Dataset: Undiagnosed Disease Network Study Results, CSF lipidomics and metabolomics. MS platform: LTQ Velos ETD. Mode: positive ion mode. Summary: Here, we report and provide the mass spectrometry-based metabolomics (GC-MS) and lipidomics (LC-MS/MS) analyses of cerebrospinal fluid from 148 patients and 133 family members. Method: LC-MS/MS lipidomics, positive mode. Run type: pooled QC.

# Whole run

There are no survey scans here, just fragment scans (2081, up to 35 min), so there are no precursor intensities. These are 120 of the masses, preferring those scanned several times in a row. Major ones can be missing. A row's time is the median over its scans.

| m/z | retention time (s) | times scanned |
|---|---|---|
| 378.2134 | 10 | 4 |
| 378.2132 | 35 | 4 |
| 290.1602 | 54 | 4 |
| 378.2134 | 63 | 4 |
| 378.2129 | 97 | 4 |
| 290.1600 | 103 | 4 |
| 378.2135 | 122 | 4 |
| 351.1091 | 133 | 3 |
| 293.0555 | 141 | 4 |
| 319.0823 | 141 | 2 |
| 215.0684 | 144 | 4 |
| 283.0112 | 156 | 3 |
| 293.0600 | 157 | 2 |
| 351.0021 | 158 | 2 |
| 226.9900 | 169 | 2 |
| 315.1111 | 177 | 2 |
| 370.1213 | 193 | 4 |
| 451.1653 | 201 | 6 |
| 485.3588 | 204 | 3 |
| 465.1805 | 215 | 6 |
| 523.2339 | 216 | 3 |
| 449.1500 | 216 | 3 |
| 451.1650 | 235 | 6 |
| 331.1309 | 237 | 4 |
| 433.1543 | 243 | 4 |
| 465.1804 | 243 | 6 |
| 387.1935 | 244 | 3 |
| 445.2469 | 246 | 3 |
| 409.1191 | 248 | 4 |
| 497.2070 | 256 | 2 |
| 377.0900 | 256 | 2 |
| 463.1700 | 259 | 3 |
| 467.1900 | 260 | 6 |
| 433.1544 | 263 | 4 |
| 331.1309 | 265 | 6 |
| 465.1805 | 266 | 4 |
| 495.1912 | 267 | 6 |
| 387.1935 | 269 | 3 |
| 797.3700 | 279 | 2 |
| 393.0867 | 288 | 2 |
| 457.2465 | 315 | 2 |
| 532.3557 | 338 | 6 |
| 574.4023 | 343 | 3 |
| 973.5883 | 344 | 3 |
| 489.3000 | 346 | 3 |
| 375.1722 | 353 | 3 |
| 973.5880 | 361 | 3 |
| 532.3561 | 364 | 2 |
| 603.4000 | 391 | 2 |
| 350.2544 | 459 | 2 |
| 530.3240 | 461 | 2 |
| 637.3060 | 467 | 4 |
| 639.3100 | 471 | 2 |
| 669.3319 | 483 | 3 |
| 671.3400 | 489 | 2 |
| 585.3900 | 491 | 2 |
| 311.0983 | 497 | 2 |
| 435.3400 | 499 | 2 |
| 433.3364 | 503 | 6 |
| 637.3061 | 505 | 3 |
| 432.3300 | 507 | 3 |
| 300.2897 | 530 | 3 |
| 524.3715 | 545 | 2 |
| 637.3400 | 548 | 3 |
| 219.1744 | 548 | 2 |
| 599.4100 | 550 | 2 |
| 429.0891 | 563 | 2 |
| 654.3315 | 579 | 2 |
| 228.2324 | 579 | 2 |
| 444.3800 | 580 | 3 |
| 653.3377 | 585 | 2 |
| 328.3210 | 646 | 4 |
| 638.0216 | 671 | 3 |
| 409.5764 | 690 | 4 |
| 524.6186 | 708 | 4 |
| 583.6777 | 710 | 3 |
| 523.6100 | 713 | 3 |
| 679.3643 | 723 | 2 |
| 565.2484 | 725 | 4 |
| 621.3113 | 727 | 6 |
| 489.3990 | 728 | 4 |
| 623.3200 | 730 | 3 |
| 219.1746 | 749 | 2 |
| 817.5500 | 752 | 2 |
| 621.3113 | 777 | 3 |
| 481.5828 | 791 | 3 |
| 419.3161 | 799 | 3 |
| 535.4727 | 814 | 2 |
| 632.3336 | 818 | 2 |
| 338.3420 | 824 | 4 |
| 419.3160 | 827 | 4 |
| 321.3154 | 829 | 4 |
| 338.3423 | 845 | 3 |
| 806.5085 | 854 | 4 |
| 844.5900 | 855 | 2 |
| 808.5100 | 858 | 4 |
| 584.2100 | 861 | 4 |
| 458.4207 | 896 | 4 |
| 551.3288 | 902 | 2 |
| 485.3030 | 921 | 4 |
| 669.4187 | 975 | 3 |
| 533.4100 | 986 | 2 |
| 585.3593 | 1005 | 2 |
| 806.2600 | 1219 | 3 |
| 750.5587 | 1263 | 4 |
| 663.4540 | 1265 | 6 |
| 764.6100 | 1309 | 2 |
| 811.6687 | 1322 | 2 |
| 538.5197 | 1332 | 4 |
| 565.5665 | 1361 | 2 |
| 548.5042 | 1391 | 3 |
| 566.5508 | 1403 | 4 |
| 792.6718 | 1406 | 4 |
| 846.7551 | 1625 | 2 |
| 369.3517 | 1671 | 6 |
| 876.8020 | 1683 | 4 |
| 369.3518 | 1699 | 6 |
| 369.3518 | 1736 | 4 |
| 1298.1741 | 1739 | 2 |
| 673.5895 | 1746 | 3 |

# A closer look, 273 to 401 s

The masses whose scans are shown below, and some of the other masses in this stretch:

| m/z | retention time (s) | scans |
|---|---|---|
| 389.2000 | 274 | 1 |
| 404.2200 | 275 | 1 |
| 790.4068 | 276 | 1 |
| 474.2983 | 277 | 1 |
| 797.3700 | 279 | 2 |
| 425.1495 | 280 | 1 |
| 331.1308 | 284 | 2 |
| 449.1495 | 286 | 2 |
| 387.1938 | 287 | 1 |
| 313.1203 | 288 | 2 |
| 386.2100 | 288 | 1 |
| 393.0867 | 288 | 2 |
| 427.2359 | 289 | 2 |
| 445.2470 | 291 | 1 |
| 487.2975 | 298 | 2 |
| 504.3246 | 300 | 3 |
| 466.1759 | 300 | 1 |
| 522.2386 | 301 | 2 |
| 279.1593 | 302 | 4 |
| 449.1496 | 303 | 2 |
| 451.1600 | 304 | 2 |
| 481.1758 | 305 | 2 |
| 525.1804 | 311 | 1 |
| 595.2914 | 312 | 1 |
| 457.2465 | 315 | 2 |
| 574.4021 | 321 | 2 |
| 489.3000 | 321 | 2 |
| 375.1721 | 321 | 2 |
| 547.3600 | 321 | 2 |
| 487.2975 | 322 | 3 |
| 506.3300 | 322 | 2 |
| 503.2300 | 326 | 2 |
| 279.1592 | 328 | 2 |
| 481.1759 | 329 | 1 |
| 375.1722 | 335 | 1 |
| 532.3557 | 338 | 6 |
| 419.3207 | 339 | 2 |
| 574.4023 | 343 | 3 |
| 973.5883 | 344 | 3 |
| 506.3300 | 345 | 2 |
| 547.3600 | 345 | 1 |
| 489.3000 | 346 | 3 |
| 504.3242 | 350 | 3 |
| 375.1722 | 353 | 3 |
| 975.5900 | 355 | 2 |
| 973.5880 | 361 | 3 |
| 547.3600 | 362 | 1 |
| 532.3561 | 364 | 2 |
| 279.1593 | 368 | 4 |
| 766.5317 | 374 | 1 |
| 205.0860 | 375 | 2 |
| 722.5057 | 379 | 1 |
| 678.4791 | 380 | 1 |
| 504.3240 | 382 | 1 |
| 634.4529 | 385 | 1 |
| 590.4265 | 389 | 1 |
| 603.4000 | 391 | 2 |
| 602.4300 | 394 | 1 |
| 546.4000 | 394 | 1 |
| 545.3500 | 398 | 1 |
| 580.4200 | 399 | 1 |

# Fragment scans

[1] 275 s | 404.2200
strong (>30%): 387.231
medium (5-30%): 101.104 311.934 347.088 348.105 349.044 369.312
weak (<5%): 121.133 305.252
Tentative composition C22H26N7O+. This scan alone may not settle the call. Some main peaks are unassigned, so the spectrum may be mixed.

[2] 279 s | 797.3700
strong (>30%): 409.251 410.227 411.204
Tentative composition C38H50N10NaO8+. Confidence 0.61.

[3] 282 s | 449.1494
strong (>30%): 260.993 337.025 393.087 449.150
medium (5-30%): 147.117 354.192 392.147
Precursor loses C4H8 to 393.087. By mass alone: 147.117 C11H15+.

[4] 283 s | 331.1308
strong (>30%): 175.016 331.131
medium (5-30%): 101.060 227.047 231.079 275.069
Tentative composition C15H24O6P+. Confidence 0.50.
Structure candidates for C15H23O6P [M+H]+, most likely first:
CCCCOP(=O)(OCC1(CO)COC1)Oc1ccccc1 (in silico) 15%
other 85%
Peak assignments:
331.131: C15H24O6P+ precursor
275.069: C11H16O6P+
231.079: C10H16O4P+
227.047: C10H12O4P+
175.016: C6H8O4P+
101.060: C5H9O2+

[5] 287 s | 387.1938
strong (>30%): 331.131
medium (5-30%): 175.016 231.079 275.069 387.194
Precursor loses C4H8 to 331.131. Ranked ion formulas (unconfirmed): C19H32O6P+, score 0.41.

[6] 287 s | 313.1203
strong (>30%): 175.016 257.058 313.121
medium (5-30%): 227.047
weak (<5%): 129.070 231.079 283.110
Precursor loses C4H8 to 257.058. Ranked ion formulas (unconfirmed): C15H22O5P+, score 0.66; C20H18NaO2+, score 0.15; C16H22ClO4+, score 0.14. Top candidate: [M+H]+ of C15H21O5P. Under C15H22O5P+: fragments: 283.110 C14H20O4P+, 257.058 C11H14O5P+, 231.079 C10H16O4P+, 227.047 C10H12O4P+, 175.016 C6H8O4P+, 129.070 C10H9+.

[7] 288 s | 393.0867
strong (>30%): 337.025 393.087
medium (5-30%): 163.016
Precursor loses C4H8 to 337.025. Ranked ion formulas (unconfirmed): C15H23O8P2+, score 0.51; C20H19NaO5P+, score 0.13. Top candidate: [M+H]+ of C15H22O8P2. Under C15H23O8P2+: assigned product ions: 337.025 C11H15O8P2+, 163.016 C5H8O4P+.

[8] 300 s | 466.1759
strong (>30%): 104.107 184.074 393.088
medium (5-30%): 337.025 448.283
By mass alone: 104.107 C5H14NO+. Often a marker: 104.107 (choline); isomers are possible. Ranked ion formulas (unconfirmed): C19H34NO8P2+, score 0.19.

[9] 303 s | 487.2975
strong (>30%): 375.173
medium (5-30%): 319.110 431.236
[M+H]+ of C29H43O4P; best candidate, uncertain: CC(C)(C)c1cc2c(c(C(C)(C)C)c1)OP(=O)(O)Oc1c(cc(C(C)(C)C)cc1C(C)(C)C)C2. Confidence 0.54. Likely class: Organic phosphoric acids and derivatives.
Structure candidates for C29H43O4P [M+H]+, most likely first:
CC(C)(C)c1cc2c(c(C(C)(C)C)c1)OP(=O)(O)Oc1c(cc(C(C)(C)C)cc1C(C)(C)C)C2 54%
CC(C)(C)c1ccc2c(C(C)(C)C)c1Cc1c(C(C)(C)C)ccc(c1C(C)(C)C)OP(=O)(O)O2 4%
COP1(=O)Oc2c(cc(C(C)(C)C)cc2C(C)(C)C)-c2cc(C(C)(C)C)cc(C(C)(C)C)c2O1 4%
CC(C)(C)c1cc2c(c(C(C)(C)C)c1)Cc1c(cc(C(C)(C)C)cc1C(C)(C)C)OP(=O)(O)O2 4%
other 34%
Peak assignments:
431.236: C25H36O4P+
375.173: C21H28O4P+
319.110: C17H20O4P+

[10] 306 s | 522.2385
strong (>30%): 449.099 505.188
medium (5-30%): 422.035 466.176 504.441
Tentative composition C32H32N3O4+. This scan alone may not settle the call. Some main peaks are unassigned, so the spectrum may be mixed.

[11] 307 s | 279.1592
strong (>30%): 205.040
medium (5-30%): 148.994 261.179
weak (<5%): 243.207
Ion formula C16H23O4+; adduct and structure open. This scan alone may not settle the call. Some main peaks are unassigned, so the spectrum may be mixed.

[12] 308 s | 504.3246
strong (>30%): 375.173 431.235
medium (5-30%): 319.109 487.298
Tentative composition C29H47NO4P+. Confidence 0.59.
Structure candidates for C29H43O4P [M+NH4]+, most likely first:
CC(C)(C)c1cc2c(c(C(C)(C)C)c1)OP(=O)(O)Oc1c(cc(C(C)(C)C)cc1C(C)(C)C)C2 47%
other 53%
Peak assignments:
487.298: C29H44O4P+
431.235: C25H36O4P+
375.173: C21H28O4P+
319.109: C17H20O4P+

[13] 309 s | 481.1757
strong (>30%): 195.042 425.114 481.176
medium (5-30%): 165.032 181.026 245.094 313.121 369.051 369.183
Precursor loses C4H8 to 425.114. Ranked ion formulas (unconfirmed): C20H35O9P2+, score 0.44; C25H31NaO6P+, score 0.21.

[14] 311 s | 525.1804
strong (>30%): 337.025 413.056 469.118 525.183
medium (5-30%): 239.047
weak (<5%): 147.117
Tentative composition C25H35O8P2+. Confidence 0.67.
Structure candidates for C25H34O8P2 [M+H]+, most likely first:
CC(C)(C)c1ccc(OP2(=O)OCC3(COP(=O)(Oc4ccccc4)OC3)CO2)c(C(C)(C)C)c1 (in silico) 13%
other 87%
Peak assignments:
525.183: C25H35O8P2+ precursor
469.118: C21H27O8P2+
413.056: C17H19O8P2+
337.025: C11H15O8P2+
239.047: C11H12O4P+
147.117: C11H15+

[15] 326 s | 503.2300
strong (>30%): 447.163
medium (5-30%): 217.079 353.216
Tentative composition C28H31N4O5+. This scan alone may not settle the call.

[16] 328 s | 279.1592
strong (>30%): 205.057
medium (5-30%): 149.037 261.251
Ion formula C16H23O4+; adduct and structure open. This scan alone may not settle the call. Some main peaks are unassigned, so the spectrum may be mixed.

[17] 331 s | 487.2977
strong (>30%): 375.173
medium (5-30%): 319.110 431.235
[M+H]+ of C29H43O4P; best candidate, uncertain: CC(C)(C)c1cc2c(c(C(C)(C)C)c1)OP(=O)(O)Oc1c(cc(C(C)(C)C)cc1C(C)(C)C)C2. Confidence 0.54. Likely class: Organic phosphoric acids and derivatives.
Structure candidates for C29H43O4P [M+H]+, most likely first:
CC(C)(C)c1cc2c(c(C(C)(C)C)c1)OP(=O)(O)Oc1c(cc(C(C)(C)C)cc1C(C)(C)C)C2 54%
CC(C)(C)c1ccc2c(C(C)(C)C)c1Cc1c(C(C)(C)C)ccc(c1C(C)(C)C)OP(=O)(O)O2 4%
COP1(=O)Oc2c(cc(C(C)(C)C)cc2C(C)(C)C)-c2cc(C(C)(C)C)cc(C(C)(C)C)c2O1 4%
CC(C)(C)c1cc2c(c(C(C)(C)C)c1)Cc1c(cc(C(C)(C)C)cc1C(C)(C)C)OP(=O)(O)O2 4%
other 34%
Peak assignments:
431.235: C25H36O4P+
375.173: C21H28O4P+
319.110: C17H20O4P+

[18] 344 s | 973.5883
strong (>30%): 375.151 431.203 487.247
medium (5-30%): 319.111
Tentative composition C58H87O8P2+. This scan alone may not settle the call.

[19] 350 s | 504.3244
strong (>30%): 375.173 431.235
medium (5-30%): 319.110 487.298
Tentative composition C29H47NO4P+. Confidence 0.59.
Structure candidates for C29H43O4P [M+NH4]+, most likely first:
CC(C)(C)c1cc2c(c(C(C)(C)C)c1)OP(=O)(O)Oc1c(cc(C(C)(C)C)cc1C(C)(C)C)C2 47%
other 53%
Peak assignments:
487.298: C29H44O4P+
431.235: C25H36O4P+
375.173: C21H28O4P+
319.110: C17H20O4P+

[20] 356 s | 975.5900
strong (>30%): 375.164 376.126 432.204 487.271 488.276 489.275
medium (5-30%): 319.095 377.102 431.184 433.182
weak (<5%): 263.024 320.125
Tentative composition C58H87O8P2+. What was isolated is the M+2 isotope of that ion. Confidence 0.57.

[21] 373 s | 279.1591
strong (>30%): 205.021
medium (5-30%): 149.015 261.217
Ion formula C16H23O4+; adduct and structure open. This scan alone may not settle the call. Some main peaks are unassigned, so the spectrum may be mixed.

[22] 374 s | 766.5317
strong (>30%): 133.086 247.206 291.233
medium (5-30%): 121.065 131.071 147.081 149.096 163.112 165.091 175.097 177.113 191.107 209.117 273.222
Tentatively CCCCCCCCCc1ccc(OCCOCCOCCOCCOCCOCCOCCOCCOCCOCCOCCOCCO)cc1 or a related isomer (C39H72O13, [M+NH4]+). Confidence 0.53. Likely class: Phenol ethers.
Structure candidates for C39H72O13 [M+NH4]+, most likely first:
CCCCCCCCCc1ccc(OCCOCCOCCOCCOCCOCCOCCOCCOCCOCCOCCOCCO)cc1 36%
CCC(C)CCC(CC)c1ccc(OCCOCCOCCOCCOCCOCCOCCOCCOCCOCCOCCOCCO)cc1 4%
CCCCCCC(C)(C)c1ccc(OCCOCCOCCOCCOCCOCCOCCOCCOCCOCCOCCOCCO)cc1 3%
other 57%
Peak assignments:
291.233: C19H31O2+
273.222: C19H29O+
247.206: C17H27O+
209.117: C12H17O3+
191.107: C12H15O2+
177.113: C8H17O4+
175.097: C8H15O4+
165.091: C10H13O2+
163.112: C11H15O+
149.096: C10H13O+
147.081: C10H11O+
133.086: C6H13O3+
131.071: C6H11O3+
121.065: C8H9O+

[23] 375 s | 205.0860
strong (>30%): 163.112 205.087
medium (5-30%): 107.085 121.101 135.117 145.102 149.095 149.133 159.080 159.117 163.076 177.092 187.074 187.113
Tentative composition C12H13O3+. This scan alone may not settle the call.

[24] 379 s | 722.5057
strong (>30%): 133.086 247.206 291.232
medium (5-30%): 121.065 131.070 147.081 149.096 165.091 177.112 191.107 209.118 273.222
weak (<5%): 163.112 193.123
Tentatively CCCCCCCCCc1ccc(OCCOCCOCCOCCOCCOCCOCCOCCOCCOCCOCCO)cc1 or a related isomer (C37H68O12, [M+NH4]+). Confidence 0.53. Likely class: Phenol ethers.
Structure candidates for C37H68O12 [M+NH4]+, most likely first:
CCCCCCCCCc1ccc(OCCOCCOCCOCCOCCOCCOCCOCCOCCOCCOCCO)cc1 39%
CCCCCCC(C)(C)c1ccc(OCCOCCOCCOCCOCCOCCOCCOCCOCCOCCOCCO)cc1 5%
CCC(C)CCC(CC)c1ccc(OCCOCCOCCOCCOCCOCCOCCOCCOCCOCCOCCO)cc1 5%
CCCCCC(C)(CC)c1ccc(OCCOCCOCCOCCOCCOCCOCCOCCOCCOCCOCCO)cc1 4%
other 47%
Peak assignments:
291.232: C19H31O2+
273.222: C19H29O+
247.206: C17H27O+
209.118: C12H17O3+
193.123: C12H17O2+
191.107: C12H15O2+
177.112: C8H17O4+
165.091: C10H13O2+
163.112: C11H15O+
149.096: C10H13O+
147.081: C10H11O+
133.086: C6H13O3+
131.070: C6H11O3+
121.065: C8H9O+

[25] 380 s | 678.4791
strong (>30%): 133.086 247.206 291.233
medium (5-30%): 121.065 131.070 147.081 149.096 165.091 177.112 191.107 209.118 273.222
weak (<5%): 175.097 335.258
Tentatively CCCCCCCCCc1ccc(OCCOCCOCCOCCOCCOCCOCCOCCOCCOCCO)cc1 or a related isomer (C35H64O11, [M+NH4]+). Confidence 0.53. Likely class: Phenol ethers.
Structure candidates for C35H64O11 [M+NH4]+, most likely first:
CCCCCCCCCc1ccc(OCCOCCOCCOCCOCCOCCOCCOCCOCCOCCO)cc1 34%
CC(C)CC(C)CC(C)c1ccc(OCCOCCOCCOCCOCCOCCOCCOCCOCCOCCO)cc1 6%
CCC(C)CCC(CC)c1ccc(OCCOCCOCCOCCOCCOCCOCCOCCOCCOCCO)cc1 6%
CCCCCCC(C)(C)c1ccc(OCCOCCOCCOCCOCCOCCOCCOCCOCCOCCO)cc1 4%
CC(C)CCCCCCc1ccc(OCCOCCOCCOCCOCCOCCOCCOCCOCCOCCO)cc1 3%
other 47%
Peak assignments:
335.258: C21H35O3+
291.233: C19H31O2+
273.222: C19H29O+
247.206: C17H27O+
209.118: C12H17O3+
191.107: C12H15O2+
177.112: C8H17O4+
175.097: C8H15O4+
165.091: C10H13O2+
149.096: C10H13O+
147.081: C10H11O+
133.086: C6H13O3+
131.070: C6H11O3+
121.065: C8H9O+

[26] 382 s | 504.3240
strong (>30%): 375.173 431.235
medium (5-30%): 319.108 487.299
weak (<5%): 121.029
Tentative composition C29H47NO4P+. Confidence 0.59.
Structure candidates for C29H43O4P [M+NH4]+, most likely first:
CC(C)(C)c1cc2c(c(C(C)(C)C)c1)OP(=O)(O)Oc1c(cc(C(C)(C)C)cc1C(C)(C)C)C2 47%
other 53%
Peak assignments:
487.299: C29H44O4P+
431.235: C25H36O4P+
375.173: C21H28O4P+

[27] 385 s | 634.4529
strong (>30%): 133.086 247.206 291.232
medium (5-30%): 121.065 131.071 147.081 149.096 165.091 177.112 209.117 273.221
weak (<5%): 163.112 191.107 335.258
[M+NH4]+ of C33H60O10; best candidate, uncertain: Nonoxynol-9, CCCCCCCCCc1ccc(OCCOCCOCCOCCOCCOCCOCCOCCOCCO)cc1. Confidence 0.52. Likely class: Phenol ethers.
Structure candidates for C33H60O10 [M+NH4]+, most likely first:
Nonoxynol-9, CCCCCCCCCc1ccc(OCCOCCOCCOCCOCCOCCOCCOCCOCCO)cc1 52%
CCC(C)CCC(CC)c1ccc(OCCOCCOCCOCCOCCOCCOCCOCCOCCO)cc1 7%
CCC(C)CC(C)(CC)c1ccc(OCCOCCOCCOCCOCCOCCOCCOCCOCCO)cc1 6%
CCCCCCC(C)(C)c1ccc(OCCOCCOCCOCCOCCOCCOCCOCCOCCO)cc1 5%
other 30%
Peak assignments:
335.258: C21H35O3+
291.232: C19H31O2+
273.221: C19H29O+
247.206: C17H27O+
209.117: C12H17O3+
191.107: C12H15O2+
177.112: C8H17O4+
165.091: C10H13O2+
163.112: C11H15O+
149.096: C10H13O+
147.081: C10H11O+
133.086: C6H13O3+
131.071: C6H11O3+
121.065: C8H9O+

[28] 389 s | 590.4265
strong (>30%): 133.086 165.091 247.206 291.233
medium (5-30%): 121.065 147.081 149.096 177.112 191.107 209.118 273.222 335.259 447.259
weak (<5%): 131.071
Tentatively CCCCCCCCCc1ccc(OCCOCCOCCOCCOCCOCCOCCOCCO)cc1 or a related isomer (C31H56O9, [M+NH4]+). Confidence 0.52.
Structure candidates for C31H56O9 [M+NH4]+, most likely first:
CCCCCCCCCc1ccc(OCCOCCOCCOCCOCCOCCOCCOCCO)cc1 32%
CCCCCCC(C)(C)c1ccc(OCCOCCOCCOCCOCCOCCOCCOCCO)cc1 6%
CCC(C)CCC(CC)c1ccc(OCCOCCOCCOCCOCCOCCOCCOCCO)cc1 4%
CCCCC(CCCC)c1ccc(OCCOCCOCCOCCOCCOCCOCCOCCO)cc1 4%
CCCCCC(C)(CC)c1ccc(OCCOCCOCCOCCOCCOCCOCCOCCO)cc1 3%
other 51%
Peak assignments:
447.259: C22H39O9+
291.233: C19H31O2+
273.222: C19H29O+
247.206: C17H27O+
209.118: C12H17O3+
191.107: C12H15O2+
165.091: C10H13O2+
149.096: C10H13O+
147.081: C10H11O+
131.071: C6H11O3+
121.065: C8H9O+

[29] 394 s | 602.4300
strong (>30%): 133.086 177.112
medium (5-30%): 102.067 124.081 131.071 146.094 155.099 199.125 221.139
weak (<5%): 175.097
By mass alone: 133.086 C6H13O3+, 131.071 C6H11O3+. Often a marker: 133.086 (polyethylene glycol unit); isomers are possible.

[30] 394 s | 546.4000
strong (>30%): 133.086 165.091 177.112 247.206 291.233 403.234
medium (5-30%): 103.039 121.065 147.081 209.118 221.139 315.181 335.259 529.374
Tentatively CCCCCCCCCc1ccc(OCCOCCOCCOCCOCCOCCOCCO)cc1 or a related isomer (C29H52O8, [M+NH4]+). Confidence 0.51.
Structure candidates for C29H52O8 [M+NH4]+, most likely first:
CCCCCCCCCc1ccc(OCCOCCOCCOCCOCCOCCOCCO)cc1 21%
CCCCCCC(C)(C)c1ccc(OCCOCCOCCOCCOCCOCCOCCO)cc1 17%
other 62%
Peak assignments:
529.374: C29H53O8+
403.234: C20H35O8+
315.181: C16H27O6+
291.233: C19H31O2+
247.206: C17H27O+
209.118: C12H17O3+
165.091: C10H13O2+
147.081: C10H11O+
121.065: C8H9O+
103.039: C4H7O3+

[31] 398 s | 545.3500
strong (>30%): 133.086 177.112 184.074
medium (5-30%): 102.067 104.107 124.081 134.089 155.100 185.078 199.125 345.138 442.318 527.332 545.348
By mass alone: 133.086 C6H13O3+, 104.107 C5H14NO+. Often a marker: 133.086 (polyethylene glycol unit), 104.107 (choline); isomers are possible.

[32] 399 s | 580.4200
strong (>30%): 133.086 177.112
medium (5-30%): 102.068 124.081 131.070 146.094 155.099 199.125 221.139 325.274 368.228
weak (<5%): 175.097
By mass alone: 133.086 C6H13O3+, 131.070 C6H11O3+. Often a marker: 133.086 (polyethylene glycol unit); isomers are possible. Ranked ion formulas (unconfirmed): C33H58NO7+, score 0.25.

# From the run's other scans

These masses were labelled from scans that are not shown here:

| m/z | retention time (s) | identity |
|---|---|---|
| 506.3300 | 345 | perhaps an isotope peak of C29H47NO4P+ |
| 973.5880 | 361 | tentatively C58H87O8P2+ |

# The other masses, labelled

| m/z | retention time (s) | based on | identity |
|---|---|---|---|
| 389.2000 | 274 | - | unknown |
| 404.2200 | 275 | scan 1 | tentatively C22H26N7O+ (the spectrum may be mixed) |
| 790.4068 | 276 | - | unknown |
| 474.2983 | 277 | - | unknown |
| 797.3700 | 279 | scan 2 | tentatively C38H50N10NaO8+ |
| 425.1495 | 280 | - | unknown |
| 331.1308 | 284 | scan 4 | tentatively C15H24O6P+ |
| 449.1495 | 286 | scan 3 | unknown |
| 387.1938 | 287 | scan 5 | unknown |
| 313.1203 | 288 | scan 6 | unknown |
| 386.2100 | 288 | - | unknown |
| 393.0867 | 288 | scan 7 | unknown |
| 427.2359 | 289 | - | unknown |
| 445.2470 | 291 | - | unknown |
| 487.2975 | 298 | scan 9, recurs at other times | tentatively CC(C)(C)c1cc2c(c(C(C)(C)C)c1)OP(=O)(O)Oc1c(cc(C(C)(C)C)cc1C(C)(C)C)C2, C29H43O4P [M+H]+, usually a lab contaminant (perhaps background, or a peak's tail) |
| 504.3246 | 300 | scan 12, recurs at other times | tentatively C29H47NO4P+ (perhaps background, or a peak's tail) |
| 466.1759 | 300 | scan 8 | unknown |
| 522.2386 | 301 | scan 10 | tentatively C32H32N3O4+ (the spectrum may be mixed) |
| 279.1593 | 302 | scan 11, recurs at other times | probably C16H23O4+ (the spectrum may be mixed) (perhaps background, or a peak's tail) |
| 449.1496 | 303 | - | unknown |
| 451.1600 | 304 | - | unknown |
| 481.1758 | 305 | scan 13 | unknown |
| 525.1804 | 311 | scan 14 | tentatively C25H35O8P2+ |
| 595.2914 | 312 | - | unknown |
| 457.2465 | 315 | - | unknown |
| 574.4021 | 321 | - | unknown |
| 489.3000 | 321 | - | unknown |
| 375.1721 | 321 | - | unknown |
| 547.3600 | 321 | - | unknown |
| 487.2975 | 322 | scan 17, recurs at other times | tentatively CC(C)(C)c1cc2c(c(C(C)(C)C)c1)OP(=O)(O)Oc1c(cc(C(C)(C)C)cc1C(C)(C)C)C2, C29H43O4P [M+H]+, usually a lab contaminant (perhaps background, or a peak's tail) |
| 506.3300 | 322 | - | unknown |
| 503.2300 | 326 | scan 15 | tentatively C28H31N4O5+ |
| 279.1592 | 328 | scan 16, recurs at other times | probably C16H23O4+ (the spectrum may be mixed) (perhaps background, or a peak's tail) |
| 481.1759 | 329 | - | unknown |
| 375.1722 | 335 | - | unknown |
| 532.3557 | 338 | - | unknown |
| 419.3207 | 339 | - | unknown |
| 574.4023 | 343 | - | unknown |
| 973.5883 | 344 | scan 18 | tentatively C58H87O8P2+ |
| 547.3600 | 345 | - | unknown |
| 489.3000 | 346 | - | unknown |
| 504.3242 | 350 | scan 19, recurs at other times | tentatively C29H47NO4P+ (perhaps background, or a peak's tail) |
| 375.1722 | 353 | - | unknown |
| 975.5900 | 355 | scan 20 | perhaps an isotope peak of C58H87O8P2+ |
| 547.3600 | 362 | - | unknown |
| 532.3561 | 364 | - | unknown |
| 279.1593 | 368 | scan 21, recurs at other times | probably C16H23O4+ (the spectrum may be mixed) (perhaps background, or a peak's tail) |
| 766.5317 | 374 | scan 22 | tentatively CCCCCCCCCc1ccc(OCCOCCOCCOCCOCCOCCOCCOCCOCCOCCOCCOCCO)cc1 or an isomer, C39H72O13 [M+NH4]+, usually a lab contaminant |
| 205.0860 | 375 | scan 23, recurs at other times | tentatively C12H13O3+ (perhaps background, or a peak's tail) |
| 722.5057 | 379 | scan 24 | tentatively CCCCCCCCCc1ccc(OCCOCCOCCOCCOCCOCCOCCOCCOCCOCCOCCO)cc1 or an isomer, C37H68O12 [M+NH4]+, usually a lab contaminant |
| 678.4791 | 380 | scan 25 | tentatively CCCCCCCCCc1ccc(OCCOCCOCCOCCOCCOCCOCCOCCOCCOCCO)cc1 or an isomer, C35H64O11 [M+NH4]+, usually a lab contaminant |
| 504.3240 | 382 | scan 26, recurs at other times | tentatively C29H47NO4P+ (perhaps background, or a peak's tail) |
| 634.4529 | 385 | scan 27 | tentatively Nonoxynol-9, C33H60O10 [M+NH4]+, usually a lab contaminant |
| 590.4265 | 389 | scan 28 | tentatively CCCCCCCCCc1ccc(OCCOCCOCCOCCOCCOCCOCCOCCO)cc1 or an isomer, C31H56O9 [M+NH4]+, usually a lab contaminant |
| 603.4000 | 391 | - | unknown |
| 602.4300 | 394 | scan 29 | unknown |
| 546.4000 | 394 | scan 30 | tentatively CCCCCCCCCc1ccc(OCCOCCOCCOCCOCCOCCOCCO)cc1 or an isomer, C29H52O8 [M+NH4]+, usually a lab contaminant |
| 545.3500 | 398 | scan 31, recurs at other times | unknown (perhaps background, or a peak's tail) |
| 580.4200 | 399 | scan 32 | unknown |